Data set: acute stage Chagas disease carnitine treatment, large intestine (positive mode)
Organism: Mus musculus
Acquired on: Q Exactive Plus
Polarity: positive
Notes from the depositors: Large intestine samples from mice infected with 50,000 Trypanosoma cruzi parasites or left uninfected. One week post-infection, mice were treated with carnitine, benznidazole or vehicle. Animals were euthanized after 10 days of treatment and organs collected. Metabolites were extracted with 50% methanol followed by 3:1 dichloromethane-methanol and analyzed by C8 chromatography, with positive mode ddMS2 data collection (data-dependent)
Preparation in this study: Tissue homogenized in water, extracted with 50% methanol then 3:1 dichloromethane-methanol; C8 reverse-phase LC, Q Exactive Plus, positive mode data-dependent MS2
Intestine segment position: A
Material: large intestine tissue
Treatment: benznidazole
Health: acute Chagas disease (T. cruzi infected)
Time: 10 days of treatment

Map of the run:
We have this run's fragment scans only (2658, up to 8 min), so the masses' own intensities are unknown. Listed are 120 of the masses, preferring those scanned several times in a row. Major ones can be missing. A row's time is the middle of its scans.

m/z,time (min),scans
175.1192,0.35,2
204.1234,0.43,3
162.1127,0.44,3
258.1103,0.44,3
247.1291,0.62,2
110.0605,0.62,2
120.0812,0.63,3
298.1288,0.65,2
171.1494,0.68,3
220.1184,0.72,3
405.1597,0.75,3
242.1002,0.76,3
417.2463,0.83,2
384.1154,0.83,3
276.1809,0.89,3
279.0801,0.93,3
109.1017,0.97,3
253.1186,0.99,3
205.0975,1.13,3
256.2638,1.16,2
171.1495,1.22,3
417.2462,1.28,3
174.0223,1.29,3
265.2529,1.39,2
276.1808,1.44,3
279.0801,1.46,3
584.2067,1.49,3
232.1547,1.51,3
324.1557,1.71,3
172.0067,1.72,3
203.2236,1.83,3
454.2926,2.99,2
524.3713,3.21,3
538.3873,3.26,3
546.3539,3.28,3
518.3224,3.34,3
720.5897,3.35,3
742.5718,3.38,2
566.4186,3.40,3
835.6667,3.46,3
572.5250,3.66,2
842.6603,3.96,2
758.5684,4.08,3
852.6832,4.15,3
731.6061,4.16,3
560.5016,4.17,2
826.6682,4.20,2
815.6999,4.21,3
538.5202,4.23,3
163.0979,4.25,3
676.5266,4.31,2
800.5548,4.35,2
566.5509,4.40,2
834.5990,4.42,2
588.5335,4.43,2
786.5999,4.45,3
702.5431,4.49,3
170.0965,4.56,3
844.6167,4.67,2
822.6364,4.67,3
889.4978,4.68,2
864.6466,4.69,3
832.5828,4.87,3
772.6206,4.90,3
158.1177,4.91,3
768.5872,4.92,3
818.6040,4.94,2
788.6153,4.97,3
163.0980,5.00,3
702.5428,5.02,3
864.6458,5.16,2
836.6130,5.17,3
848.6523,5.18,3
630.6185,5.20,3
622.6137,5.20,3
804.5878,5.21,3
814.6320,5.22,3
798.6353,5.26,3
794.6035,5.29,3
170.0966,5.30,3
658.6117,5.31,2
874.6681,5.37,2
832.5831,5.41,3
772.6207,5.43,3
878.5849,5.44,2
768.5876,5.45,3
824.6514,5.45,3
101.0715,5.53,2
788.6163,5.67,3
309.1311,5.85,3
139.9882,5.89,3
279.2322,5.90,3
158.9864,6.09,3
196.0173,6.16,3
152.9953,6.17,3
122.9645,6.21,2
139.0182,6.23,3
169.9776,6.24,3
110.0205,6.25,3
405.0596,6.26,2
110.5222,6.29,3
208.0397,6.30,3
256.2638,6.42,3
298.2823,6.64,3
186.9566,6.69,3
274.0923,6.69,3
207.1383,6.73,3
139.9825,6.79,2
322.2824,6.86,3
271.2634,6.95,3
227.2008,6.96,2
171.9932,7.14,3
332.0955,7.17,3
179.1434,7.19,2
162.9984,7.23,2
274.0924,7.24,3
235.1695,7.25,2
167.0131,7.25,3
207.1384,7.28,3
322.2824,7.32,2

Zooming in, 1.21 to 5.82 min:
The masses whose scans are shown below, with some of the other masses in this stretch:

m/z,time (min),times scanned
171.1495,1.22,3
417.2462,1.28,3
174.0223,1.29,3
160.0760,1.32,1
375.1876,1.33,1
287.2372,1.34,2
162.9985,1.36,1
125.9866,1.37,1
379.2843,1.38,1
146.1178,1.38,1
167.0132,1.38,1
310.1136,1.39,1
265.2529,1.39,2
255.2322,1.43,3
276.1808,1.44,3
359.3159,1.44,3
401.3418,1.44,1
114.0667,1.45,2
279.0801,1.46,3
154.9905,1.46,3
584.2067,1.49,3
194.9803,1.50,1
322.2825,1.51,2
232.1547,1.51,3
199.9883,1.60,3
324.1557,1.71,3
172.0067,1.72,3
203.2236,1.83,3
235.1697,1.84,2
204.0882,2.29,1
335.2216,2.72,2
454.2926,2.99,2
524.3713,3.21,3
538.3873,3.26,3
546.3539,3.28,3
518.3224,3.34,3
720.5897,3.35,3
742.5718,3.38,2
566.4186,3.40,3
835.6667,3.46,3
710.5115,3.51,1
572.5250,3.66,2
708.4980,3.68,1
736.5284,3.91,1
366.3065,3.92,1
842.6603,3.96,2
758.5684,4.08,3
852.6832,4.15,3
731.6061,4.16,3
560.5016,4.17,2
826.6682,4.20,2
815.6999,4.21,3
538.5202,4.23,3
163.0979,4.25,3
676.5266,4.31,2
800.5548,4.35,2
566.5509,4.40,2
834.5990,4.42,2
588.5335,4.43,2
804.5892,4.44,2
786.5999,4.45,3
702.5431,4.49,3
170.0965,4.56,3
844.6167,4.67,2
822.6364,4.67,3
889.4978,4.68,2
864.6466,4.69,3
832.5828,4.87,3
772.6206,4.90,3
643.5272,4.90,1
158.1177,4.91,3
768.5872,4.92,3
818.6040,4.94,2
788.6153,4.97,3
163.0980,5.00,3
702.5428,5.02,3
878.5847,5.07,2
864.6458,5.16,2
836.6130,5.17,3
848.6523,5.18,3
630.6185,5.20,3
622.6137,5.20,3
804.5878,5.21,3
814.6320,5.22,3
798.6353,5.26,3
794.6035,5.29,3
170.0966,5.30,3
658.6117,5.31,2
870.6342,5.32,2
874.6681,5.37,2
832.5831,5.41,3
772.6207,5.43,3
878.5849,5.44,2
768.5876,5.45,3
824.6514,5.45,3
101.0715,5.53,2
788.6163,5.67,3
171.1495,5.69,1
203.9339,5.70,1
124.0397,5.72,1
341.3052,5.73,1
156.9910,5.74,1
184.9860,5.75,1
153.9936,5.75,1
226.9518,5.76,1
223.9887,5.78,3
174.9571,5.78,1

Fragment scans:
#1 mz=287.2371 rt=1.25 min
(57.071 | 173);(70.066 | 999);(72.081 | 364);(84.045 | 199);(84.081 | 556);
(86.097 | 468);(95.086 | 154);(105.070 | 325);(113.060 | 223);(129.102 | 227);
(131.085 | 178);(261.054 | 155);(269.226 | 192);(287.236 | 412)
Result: Mass differences fit H2O to 269.226. By mass alone: 131.085 C10H11+, 105.070 C8H9+, 95.086 C7H11+, 86.097 C5H12N+, 84.081 C5H10N+, 84.045 C4H6NO+, 72.081 C4H10N+, 70.066 C4H8N+, 57.071 C4H9+.

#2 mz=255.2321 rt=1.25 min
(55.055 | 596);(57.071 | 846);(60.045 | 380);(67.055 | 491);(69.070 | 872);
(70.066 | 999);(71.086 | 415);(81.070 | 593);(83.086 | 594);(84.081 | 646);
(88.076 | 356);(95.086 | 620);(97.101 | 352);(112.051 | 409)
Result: By mass alone: 97.101 C7H13+, 95.086 C7H11+, 83.086 C6H11+, 81.070 C6H9+, 71.086 C5H11+, 69.070 C5H9+, 67.055 C5H7+, 57.071 C4H9+, 55.055 C4H7+.

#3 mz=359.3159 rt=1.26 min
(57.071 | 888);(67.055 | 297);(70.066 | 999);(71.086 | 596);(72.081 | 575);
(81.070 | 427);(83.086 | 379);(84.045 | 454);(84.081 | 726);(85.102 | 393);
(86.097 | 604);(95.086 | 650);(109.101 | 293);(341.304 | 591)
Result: By mass alone: 109.101 C8H13+, 95.086 C7H11+, 86.097 C5H12N+, 85.102 C6H13+, 84.081 C5H10N+, 84.045 C4H6NO+, 83.086 C6H11+, 81.070 C6H9+, 72.081 C4H10N+, 71.086 C5H11+, 70.066 C4H8N+, 67.055 C5H7+, 57.071 C4H9+.

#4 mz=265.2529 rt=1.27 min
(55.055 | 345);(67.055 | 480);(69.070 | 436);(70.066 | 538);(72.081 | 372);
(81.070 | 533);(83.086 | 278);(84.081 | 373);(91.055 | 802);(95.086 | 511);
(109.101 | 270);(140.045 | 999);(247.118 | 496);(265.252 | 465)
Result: By mass alone: 109.101 C8H13+, 95.086 C7H11+, 83.086 C6H11+, 81.070 C6H9+, 69.070 C5H9+, 67.055 C5H7+, 55.055 C4H7+.

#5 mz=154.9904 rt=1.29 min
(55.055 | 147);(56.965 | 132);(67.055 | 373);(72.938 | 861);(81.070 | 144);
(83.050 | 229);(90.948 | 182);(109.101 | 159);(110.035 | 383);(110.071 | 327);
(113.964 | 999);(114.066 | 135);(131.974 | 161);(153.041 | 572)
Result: Probably not a sample metabolite as such: iron adduct ion, FeC4H7N2O+.

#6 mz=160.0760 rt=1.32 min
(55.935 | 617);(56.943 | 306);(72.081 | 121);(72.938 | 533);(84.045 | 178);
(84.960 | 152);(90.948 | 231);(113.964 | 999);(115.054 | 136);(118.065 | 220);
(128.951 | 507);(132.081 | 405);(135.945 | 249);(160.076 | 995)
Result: Ion formula C10H10NO+; adduct and structure open. This ion alone may not settle the call. Much of the strong signal is not assigned to this ion.

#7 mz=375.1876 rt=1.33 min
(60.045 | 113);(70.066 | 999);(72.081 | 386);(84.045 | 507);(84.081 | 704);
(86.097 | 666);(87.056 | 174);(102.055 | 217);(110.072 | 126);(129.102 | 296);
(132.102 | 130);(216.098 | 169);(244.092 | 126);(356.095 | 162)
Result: Likely formula C15H26N4O7 ([M+H]+, ion C15H27N4O7+).
Chance of each structure for C15H26N4O7 [M+H]+:
- Gln-Asp-Ile, CCC(C)C(NC(=O)C(CC(=O)O)NC(=O)C(N)CCC(N)=O)C(=O)O: 0.07
- Asn-Glu-Ile, CCC(C)C(NC(=O)C(CCC(=O)O)NC(=O)C(N)CC(N)=O)C(=O)O: 0.03
- not listed: 0.90
Fragment ions:
- 244.092 C9H14N3O5+
- 216.098 C8H14N3O4+
- 132.102 C6H14NO2+
- 129.102 C6H13N2O+
- 110.072 C5H8N3+
- 102.055 C4H8NO2+
- 87.056 C3H7N2O+
- 86.097 C5H12N+
- 84.081 C5H10N+
- 84.045 C4H6NO+
- 72.081 C4H10N+
- 70.066 C4H8N+
- 60.045 C2H6NO+

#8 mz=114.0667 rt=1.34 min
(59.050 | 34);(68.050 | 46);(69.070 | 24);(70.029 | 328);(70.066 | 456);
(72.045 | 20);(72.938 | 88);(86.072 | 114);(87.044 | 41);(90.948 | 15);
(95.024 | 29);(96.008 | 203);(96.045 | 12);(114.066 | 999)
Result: Best ion formula, uncertain: C4H8N3O+.

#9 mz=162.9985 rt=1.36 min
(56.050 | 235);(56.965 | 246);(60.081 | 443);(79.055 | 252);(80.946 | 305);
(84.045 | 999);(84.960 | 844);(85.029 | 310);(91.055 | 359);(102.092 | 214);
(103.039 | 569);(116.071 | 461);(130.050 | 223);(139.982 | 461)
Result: Likely inorganic or metal-containing ion. This scan alone may not settle the call.

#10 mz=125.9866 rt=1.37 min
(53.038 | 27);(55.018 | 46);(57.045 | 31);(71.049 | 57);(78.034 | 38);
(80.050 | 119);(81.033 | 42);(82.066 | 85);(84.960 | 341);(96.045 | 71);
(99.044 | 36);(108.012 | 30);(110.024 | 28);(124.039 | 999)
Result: Unassigned.

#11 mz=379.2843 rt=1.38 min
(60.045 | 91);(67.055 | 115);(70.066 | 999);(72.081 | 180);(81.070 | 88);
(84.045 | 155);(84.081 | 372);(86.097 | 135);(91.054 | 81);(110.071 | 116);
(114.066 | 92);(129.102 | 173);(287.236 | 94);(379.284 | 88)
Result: By mass alone: 114.066 C4H8N3O+, 110.071 C5H8N3+, 91.054 C7H7+, 86.097 C5H12N+, 84.081 C5H10N+, 84.045 C4H6NO+, 81.070 C6H9+, 72.081 C4H10N+, 70.066 C4H8N+, 67.055 C5H7+, 60.045 C2H6NO+.

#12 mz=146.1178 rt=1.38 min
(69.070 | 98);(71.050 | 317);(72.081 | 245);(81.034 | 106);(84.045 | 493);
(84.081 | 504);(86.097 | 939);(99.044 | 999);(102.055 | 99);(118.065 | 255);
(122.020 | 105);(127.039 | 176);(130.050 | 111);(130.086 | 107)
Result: Ion formula C7H16NO2+; adduct and structure open.
Fragment ions:
- 130.086 C6H12NO2+
- 102.055 C4H8NO2+
- 86.097 C5H12N+
- 84.081 C5H10N+
- 84.045 C4H6NO+
- 72.081 C4H10N+
- 71.050 C4H7O+
- 69.070 C5H9+

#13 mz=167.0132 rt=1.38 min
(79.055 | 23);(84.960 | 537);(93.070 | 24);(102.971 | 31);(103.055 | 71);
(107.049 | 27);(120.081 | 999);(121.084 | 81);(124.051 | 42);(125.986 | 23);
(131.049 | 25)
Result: Probably not a sample metabolite as such: calcium adduct ion, CaC5H7N2O2+. This scan alone may not settle the call.

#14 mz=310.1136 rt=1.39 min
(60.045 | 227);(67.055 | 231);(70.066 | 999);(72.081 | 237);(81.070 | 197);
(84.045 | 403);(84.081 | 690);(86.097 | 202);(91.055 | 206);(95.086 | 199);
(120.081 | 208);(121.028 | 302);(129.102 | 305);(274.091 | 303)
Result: Tentatively N-acetylneuraminate, CC(=O)NC1C(O)CC(O)(C(=O)O)OC1C(O)C(O)CO (C11H19NO9, [M+H]+).
Chance of each structure for C11H19NO9 [M+H]+:
- N-acetylneuraminate, CC(=O)NC1C(O)CC(O)(C(=O)O)OC1C(O)C(O)CO: 0.67
- Aceneuramic acid, CC(=O)NC(C(O)CC(=O)C(=O)O)C(O)C(O)C(O)CO: 0.09
- not listed: 0.24
Fragment ions:
- 274.091 C11H16NO7+
- 121.028 C7H5O2+
- 120.081 C8H10N+
- 95.086 C7H11+
- 91.055 C7H7+
- 86.097 C5H12N+
- 84.081 C5H10N+
- 84.045 C4H6NO+
- 81.070 C6H9+
- 72.081 C4H10N+
- 70.066 C4H8N+
- 67.055 C5H7+
- 60.045 C2H6NO+

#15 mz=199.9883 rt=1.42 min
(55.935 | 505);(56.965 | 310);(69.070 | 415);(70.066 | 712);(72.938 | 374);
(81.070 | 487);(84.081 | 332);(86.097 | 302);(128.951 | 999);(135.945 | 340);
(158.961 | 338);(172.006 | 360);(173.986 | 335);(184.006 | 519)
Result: Probably not a sample metabolite as such: iron adduct ion, FeC5H8N2O3+.

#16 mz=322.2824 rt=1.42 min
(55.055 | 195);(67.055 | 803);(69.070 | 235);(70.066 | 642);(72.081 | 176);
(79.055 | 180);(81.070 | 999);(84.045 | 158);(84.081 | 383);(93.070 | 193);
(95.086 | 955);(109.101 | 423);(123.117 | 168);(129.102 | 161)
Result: By mass alone: 109.101 C8H13+, 95.086 C7H11+, 93.070 C7H9+, 84.081 C5H10N+, 84.045 C4H6NO+, 81.070 C6H9+, 79.055 C6H7+, 72.081 C4H10N+, 70.066 C4H8N+, 69.070 C5H9+, 67.055 C5H7+, 55.055 C4H7+.

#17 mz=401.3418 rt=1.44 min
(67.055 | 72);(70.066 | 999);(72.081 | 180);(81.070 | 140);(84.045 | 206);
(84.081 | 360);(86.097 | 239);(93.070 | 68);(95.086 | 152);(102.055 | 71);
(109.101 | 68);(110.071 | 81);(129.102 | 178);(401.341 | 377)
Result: By mass alone: 110.071 C5H8N3+, 109.101 C8H13+, 102.055 C4H8NO2+, 95.086 C7H11+, 93.070 C7H9+, 86.097 C5H12N+, 84.081 C5H10N+, 84.045 C4H6NO+, 81.070 C6H9+, 72.081 C4H10N+, 70.066 C4H8N+, 67.055 C5H7+.

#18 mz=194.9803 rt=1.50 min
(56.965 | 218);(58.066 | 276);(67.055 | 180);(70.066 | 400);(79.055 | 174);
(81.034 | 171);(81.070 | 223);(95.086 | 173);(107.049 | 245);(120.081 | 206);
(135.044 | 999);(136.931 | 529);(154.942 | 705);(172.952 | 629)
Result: Not annotated.

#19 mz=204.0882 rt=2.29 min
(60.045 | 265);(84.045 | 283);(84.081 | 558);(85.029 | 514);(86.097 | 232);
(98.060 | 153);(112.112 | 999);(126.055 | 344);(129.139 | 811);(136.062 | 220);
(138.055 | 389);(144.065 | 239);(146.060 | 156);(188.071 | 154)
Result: Best ion formula, uncertain: C8H14NO5+.
Chance of each structure:
- N-Acetyl-glucopyranosylamine, CC(=O)NC1OC(CO)C(O)C(O)C1O as [M+H-H2O]+: 0.28
- CC1=NC2C(O1)OC(CO)C(O)C2O as [M+H]+: 0.05
- not listed: 0.67
Fragment ions:
- 144.065 C6H10NO3+
- 138.055 C7H8NO2+
- 136.062 C4H10NO4+
- 126.055 C6H8NO2+
- 98.060 C5H8NO+
- 86.097 C5H12N+
- 85.029 C4H5O2+
- 84.081 C5H10N+
- 84.045 C4H6NO+
- 60.045 C2H6NO+

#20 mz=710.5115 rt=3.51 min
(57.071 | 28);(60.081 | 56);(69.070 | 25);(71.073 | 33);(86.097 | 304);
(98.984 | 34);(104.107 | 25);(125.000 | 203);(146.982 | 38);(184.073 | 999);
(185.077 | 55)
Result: By mass alone: 86.097 C5H12N+, 60.081 C3H10N+. Tentative formulas, best first: C38H74NNaO7P+ 0.11.

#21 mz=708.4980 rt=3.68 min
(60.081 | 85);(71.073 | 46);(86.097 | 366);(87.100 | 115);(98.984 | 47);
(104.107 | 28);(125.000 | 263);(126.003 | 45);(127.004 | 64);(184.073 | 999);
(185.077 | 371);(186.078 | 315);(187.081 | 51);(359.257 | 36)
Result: ether phosphatidylcholine; PC O-32:6; C40H70NO7P; [M+H]+.
Fragment ions:
- 184.073 C5H15NO4P+
- 125.000 C2H6O4P+
- 98.984 H4O4P+
- 86.097 C5H12N+
- 60.081 C3H10N+

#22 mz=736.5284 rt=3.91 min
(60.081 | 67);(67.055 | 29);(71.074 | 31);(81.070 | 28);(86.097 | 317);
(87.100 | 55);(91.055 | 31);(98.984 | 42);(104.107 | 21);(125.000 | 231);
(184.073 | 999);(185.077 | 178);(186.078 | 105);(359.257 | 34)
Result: [M+H]+ of PC O-34:6, C42H74NO7P (rule-based lipid annotation).
Fragment ions:
- 184.073 C5H15NO4P+
- 125.000 C2H6O4P+
- 98.984 H4O4P+
- 86.097 C5H12N+
- 60.081 C3H10N+

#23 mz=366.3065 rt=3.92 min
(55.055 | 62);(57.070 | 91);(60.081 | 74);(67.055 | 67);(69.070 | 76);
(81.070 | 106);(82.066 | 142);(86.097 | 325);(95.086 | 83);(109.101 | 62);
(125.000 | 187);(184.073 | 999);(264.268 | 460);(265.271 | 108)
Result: By mass alone: 109.101 C8H13+, 95.086 C7H11+, 86.097 C5H12N+, 82.066 C5H8N+, 81.070 C6H9+, 69.070 C5H9+, 67.055 C5H7+, 60.081 C3H10N+, 57.070 C4H9+, 55.055 C4H7+.

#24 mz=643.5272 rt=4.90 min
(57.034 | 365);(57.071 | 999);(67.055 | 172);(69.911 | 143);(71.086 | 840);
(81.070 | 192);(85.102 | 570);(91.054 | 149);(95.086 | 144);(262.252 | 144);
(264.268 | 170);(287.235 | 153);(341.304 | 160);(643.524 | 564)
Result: By mass alone: 95.086 C7H11+, 91.054 C7H7+, 85.102 C6H13+, 81.070 C6H9+, 71.086 C5H11+, 67.055 C5H7+, 57.071 C4H9+, 57.034 C3H5O+. Tentative formulas, best first: C36H71N2O7+ 0.21.

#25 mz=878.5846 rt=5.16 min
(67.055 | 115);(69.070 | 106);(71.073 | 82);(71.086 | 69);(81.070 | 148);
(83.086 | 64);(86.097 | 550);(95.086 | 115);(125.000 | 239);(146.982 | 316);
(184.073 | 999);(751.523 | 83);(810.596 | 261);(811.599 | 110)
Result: By mass alone: 95.086 C7H11+, 86.097 C5H12N+, 83.086 C6H11+, 81.070 C6H9+, 71.086 C5H11+, 69.070 C5H9+, 67.055 C5H7+.

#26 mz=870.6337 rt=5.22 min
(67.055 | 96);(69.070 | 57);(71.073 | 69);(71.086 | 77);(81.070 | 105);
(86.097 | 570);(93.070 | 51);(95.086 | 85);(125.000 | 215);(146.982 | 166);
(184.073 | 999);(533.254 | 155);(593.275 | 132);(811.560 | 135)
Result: Best ion formula, uncertain: C50H90NNaO7P+. This ion alone may not settle the call.
Fragment ions:
- 811.560 C47H81NaO7P+
- 533.254 C26H41NNaO7P+•
- 146.982 C2H5NaO4P+
- 95.086 C7H11+
- 93.070 C7H9+
- 86.097 C5H12N+
- 81.070 C6H9+
- 71.086 C5H11+
- 69.070 C5H9+
- 67.055 C5H7+

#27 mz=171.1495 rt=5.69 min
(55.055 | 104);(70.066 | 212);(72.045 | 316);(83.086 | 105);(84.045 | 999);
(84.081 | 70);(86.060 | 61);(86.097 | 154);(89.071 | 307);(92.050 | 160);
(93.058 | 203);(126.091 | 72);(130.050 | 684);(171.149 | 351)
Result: Best ion formula, uncertain: C9H19N2O+.
Fragment ions:
- 171.149 precursor
- 126.091 C7H12NO+
- 93.058 C6H7N+•
- 92.050 C6H6N+
- 89.071 C3H9N2O+
- 86.097 C5H12N+
- 86.060 C4H8NO+
- 84.081 C5H10N+
- 84.045 C4H6NO+
- 83.086 C6H11+
- 72.045 C3H6NO+
- 70.066 C4H8N+
- 55.055 C4H7+

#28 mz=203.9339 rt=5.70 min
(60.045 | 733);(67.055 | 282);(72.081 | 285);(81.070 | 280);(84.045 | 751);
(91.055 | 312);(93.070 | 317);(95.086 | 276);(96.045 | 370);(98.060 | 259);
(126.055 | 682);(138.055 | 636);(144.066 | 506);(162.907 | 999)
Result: No confident match or formula.

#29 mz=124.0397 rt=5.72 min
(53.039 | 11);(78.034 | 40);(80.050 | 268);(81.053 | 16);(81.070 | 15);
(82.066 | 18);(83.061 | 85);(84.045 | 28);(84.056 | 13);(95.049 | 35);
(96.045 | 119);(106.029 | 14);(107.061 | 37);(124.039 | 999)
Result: [M+H]+ of C6H5NO2; a weak lead is nicotinic acid, O=C(O)c1cccnc1 or something close to it.
Chance of each structure for C6H5NO2 [M+H]+:
- nicotinic acid, O=C(O)c1cccnc1: 0.44
- not listed: 0.56
Fragment ions:
- 124.039 precursor
- 106.029 C6H4NO+
- 96.045 C5H6NO+
- 80.050 C5H6N+
- 78.034 C5H4N+
- 53.039 C4H5+

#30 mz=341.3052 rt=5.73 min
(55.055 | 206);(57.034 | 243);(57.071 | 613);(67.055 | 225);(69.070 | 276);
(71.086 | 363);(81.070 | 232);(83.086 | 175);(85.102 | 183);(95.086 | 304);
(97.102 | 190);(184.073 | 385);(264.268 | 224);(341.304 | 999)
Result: By mass alone: 97.102 C7H13+, 95.086 C7H11+, 85.102 C6H13+, 83.086 C6H11+, 81.070 C6H9+, 71.086 C5H11+, 69.070 C5H9+, 67.055 C5H7+, 57.071 C4H9+, 57.034 C3H5O+, 55.055 C4H7+.

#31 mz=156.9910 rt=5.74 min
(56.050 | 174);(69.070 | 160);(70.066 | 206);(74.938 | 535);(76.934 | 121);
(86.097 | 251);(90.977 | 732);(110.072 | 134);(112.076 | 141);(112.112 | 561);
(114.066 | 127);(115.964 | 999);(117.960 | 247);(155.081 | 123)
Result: Likely inorganic or metal-containing ion. This scan alone may not settle the call.

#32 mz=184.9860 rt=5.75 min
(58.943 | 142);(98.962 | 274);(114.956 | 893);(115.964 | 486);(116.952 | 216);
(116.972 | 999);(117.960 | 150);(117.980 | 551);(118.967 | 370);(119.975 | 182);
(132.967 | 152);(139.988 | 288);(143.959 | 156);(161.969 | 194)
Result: Likely inorganic or metal-containing ion.

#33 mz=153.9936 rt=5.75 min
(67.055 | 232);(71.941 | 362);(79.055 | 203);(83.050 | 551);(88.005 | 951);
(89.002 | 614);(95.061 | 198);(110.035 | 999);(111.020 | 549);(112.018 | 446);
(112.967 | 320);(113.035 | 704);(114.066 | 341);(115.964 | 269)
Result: No annotation.

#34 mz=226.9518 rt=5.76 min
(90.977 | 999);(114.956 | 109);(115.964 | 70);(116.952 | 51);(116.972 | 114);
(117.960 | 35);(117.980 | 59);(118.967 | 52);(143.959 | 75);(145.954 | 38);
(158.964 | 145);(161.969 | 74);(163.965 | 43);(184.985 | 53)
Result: Likely salt cluster ion.

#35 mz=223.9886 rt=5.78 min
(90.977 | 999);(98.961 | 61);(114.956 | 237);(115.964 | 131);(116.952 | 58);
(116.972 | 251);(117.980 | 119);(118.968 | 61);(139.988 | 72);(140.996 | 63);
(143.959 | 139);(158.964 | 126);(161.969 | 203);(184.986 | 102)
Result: Likely inorganic or metal-containing ion.

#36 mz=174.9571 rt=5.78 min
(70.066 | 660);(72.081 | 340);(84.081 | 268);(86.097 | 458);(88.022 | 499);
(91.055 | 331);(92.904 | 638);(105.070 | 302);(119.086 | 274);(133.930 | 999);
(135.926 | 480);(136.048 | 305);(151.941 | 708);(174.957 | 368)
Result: Unassigned.

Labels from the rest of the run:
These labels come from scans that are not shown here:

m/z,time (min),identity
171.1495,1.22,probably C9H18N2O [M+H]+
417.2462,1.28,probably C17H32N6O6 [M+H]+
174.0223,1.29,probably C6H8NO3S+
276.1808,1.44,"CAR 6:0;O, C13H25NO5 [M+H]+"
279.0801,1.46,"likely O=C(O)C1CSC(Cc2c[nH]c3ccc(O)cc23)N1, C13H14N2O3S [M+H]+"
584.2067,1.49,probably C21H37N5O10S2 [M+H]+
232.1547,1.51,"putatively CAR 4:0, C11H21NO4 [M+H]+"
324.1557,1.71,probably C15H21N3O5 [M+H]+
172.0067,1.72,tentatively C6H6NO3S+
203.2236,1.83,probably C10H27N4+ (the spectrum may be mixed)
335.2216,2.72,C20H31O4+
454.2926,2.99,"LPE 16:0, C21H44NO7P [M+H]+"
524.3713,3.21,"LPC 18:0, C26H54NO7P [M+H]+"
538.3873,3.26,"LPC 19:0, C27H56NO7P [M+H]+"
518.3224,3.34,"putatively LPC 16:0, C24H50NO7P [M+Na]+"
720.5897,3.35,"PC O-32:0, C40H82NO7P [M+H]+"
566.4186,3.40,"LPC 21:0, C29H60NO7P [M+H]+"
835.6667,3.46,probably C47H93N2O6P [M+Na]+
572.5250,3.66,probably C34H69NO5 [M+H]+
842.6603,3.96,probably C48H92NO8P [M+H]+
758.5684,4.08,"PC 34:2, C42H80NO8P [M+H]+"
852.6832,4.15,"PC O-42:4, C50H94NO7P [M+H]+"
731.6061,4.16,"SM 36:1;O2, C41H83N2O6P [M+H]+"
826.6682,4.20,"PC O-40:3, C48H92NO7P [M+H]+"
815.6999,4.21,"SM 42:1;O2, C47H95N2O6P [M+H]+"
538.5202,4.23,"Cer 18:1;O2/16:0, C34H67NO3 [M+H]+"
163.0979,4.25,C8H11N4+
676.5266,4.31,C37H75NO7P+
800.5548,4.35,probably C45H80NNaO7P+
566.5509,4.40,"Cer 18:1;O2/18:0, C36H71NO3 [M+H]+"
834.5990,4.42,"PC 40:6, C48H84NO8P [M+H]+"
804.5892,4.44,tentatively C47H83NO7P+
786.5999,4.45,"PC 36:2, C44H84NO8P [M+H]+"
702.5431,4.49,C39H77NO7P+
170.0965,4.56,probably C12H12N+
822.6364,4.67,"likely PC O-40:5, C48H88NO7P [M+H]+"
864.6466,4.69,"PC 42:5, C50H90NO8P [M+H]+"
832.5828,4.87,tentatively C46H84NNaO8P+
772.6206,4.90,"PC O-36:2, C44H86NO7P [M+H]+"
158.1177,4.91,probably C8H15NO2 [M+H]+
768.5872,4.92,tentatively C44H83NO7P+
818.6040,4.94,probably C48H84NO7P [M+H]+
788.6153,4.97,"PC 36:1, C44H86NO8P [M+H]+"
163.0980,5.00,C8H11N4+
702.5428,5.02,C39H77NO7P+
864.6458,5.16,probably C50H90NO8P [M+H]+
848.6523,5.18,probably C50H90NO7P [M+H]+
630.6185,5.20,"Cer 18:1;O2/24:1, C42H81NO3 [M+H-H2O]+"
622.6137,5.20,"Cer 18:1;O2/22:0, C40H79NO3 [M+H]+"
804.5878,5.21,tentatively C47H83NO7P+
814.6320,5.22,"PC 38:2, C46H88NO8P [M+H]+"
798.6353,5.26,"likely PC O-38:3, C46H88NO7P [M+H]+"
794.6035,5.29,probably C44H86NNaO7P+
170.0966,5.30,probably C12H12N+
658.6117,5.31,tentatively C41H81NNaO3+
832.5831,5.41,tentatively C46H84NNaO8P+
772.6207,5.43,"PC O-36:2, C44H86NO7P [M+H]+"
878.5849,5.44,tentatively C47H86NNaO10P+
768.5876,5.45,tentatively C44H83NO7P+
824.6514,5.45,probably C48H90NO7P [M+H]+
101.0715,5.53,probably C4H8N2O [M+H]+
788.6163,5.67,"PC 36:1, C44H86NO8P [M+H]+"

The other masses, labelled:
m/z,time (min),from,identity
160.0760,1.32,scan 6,probably C10H10NO+ (the spectrum may be mixed)
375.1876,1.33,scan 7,probably C15H26N4O7 [M+H]+
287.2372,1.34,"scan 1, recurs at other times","unknown (perhaps background, or a peak's tail)"
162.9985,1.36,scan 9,probably an inorganic or metal-containing ion
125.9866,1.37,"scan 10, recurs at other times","unknown (perhaps background, or a peak's tail)"
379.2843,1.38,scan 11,unknown
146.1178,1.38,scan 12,C7H16NO2+
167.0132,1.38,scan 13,probably a calcium adduct ion
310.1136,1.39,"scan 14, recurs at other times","tentatively N-acetylneuraminate, C11H19NO9 [M+H]+ (perhaps background, or a peak's tail)"
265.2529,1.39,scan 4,unknown
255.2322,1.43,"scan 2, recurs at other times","unknown (perhaps background, or a peak's tail)"
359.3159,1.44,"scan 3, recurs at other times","unknown (perhaps background, or a peak's tail)"
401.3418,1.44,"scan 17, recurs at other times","unknown (perhaps background, or a peak's tail)"
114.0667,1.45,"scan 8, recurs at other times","tentatively C4H8N3O+ (perhaps background, or a peak's tail)"
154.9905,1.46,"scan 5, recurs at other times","probably an iron adduct ion (perhaps background, or a peak's tail)"
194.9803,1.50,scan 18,unknown
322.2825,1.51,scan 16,unknown
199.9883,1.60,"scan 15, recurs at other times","probably an iron adduct ion (perhaps background, or a peak's tail)"
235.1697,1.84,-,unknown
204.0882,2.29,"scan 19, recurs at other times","tentatively C8H14NO5+ (perhaps background, or a peak's tail)"
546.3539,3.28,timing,probably [M+Na]+ of the molecule that gives 524.3713 (LPC 18:0)
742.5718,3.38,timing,probably [M+Na]+ of the molecule that gives 720.5897 (PC O-32:0)
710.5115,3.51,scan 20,unknown
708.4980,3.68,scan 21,"PC O-32:6, C40H70NO7P [M+H]+"
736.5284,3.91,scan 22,"PC O-34:6, C42H74NO7P [M+H]+"
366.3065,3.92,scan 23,unknown
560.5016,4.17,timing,probably [M+Na]+ of the molecule that gives 538.5202 (Cer 18:1;O2/16:0)
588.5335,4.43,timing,probably [M+Na]+ of the molecule that gives 566.5509 (Cer 18:1;O2/18:0)
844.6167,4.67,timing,probably [M+Na]+ of the molecule that gives 822.6364 (likely PC O-40:5)
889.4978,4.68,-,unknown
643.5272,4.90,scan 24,unknown
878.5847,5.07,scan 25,unknown
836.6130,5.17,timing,probably [M+Na]+ of the molecule that gives 814.6320 (PC 38:2)
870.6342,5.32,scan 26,tentatively C50H90NNaO7P+
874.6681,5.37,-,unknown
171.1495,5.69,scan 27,tentatively C9H19N2O+
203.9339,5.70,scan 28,unknown
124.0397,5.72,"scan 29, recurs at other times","tentatively nicotinic acid or an isomer, C6H5NO2 [M+H]+ (perhaps background, or a peak's tail)"
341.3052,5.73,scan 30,unknown
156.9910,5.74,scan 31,probably an inorganic or metal-containing ion
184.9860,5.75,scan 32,probably an inorganic or metal-containing ion
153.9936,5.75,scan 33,unknown
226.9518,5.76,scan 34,probably a salt cluster ion
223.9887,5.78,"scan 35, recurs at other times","probably an inorganic or metal-containing ion (perhaps background, or a peak's tail)"
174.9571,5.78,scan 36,unknown

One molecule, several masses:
- At 3.21 min, 2 masses probably come from one molecule, LPC 18:0 (C26H54NO7P): 524.3713 [M+H]+ and 546.3539 [M+Na]+.
- At 3.35 min, 2 masses probably come from one molecule, PC O-32:0 (C40H82NO7P): 720.5897 [M+H]+ and 742.5718 [M+Na]+.
- At 4.23 min, 2 masses probably come from one molecule, Cer 18:1;O2/16:0 (C34H67NO3): 538.5202 [M+H]+ and 560.5016 [M+Na]+.
- At 4.40 min, 2 masses probably come from one molecule, Cer 18:1;O2/18:0 (C36H71NO3): 566.5509 [M+H]+ and 588.5335 [M+Na]+.
- At 4.67 min, 2 masses probably come from one molecule, likely PC O-40:5 (C48H88NO7P): 822.6364 [M+H]+ and 844.6167 [M+Na]+.
- At 5.22 min, 2 masses probably come from one molecule, PC 38:2 (C46H88NO8P): 814.6320 [M+H]+ and 836.6130 [M+Na]+.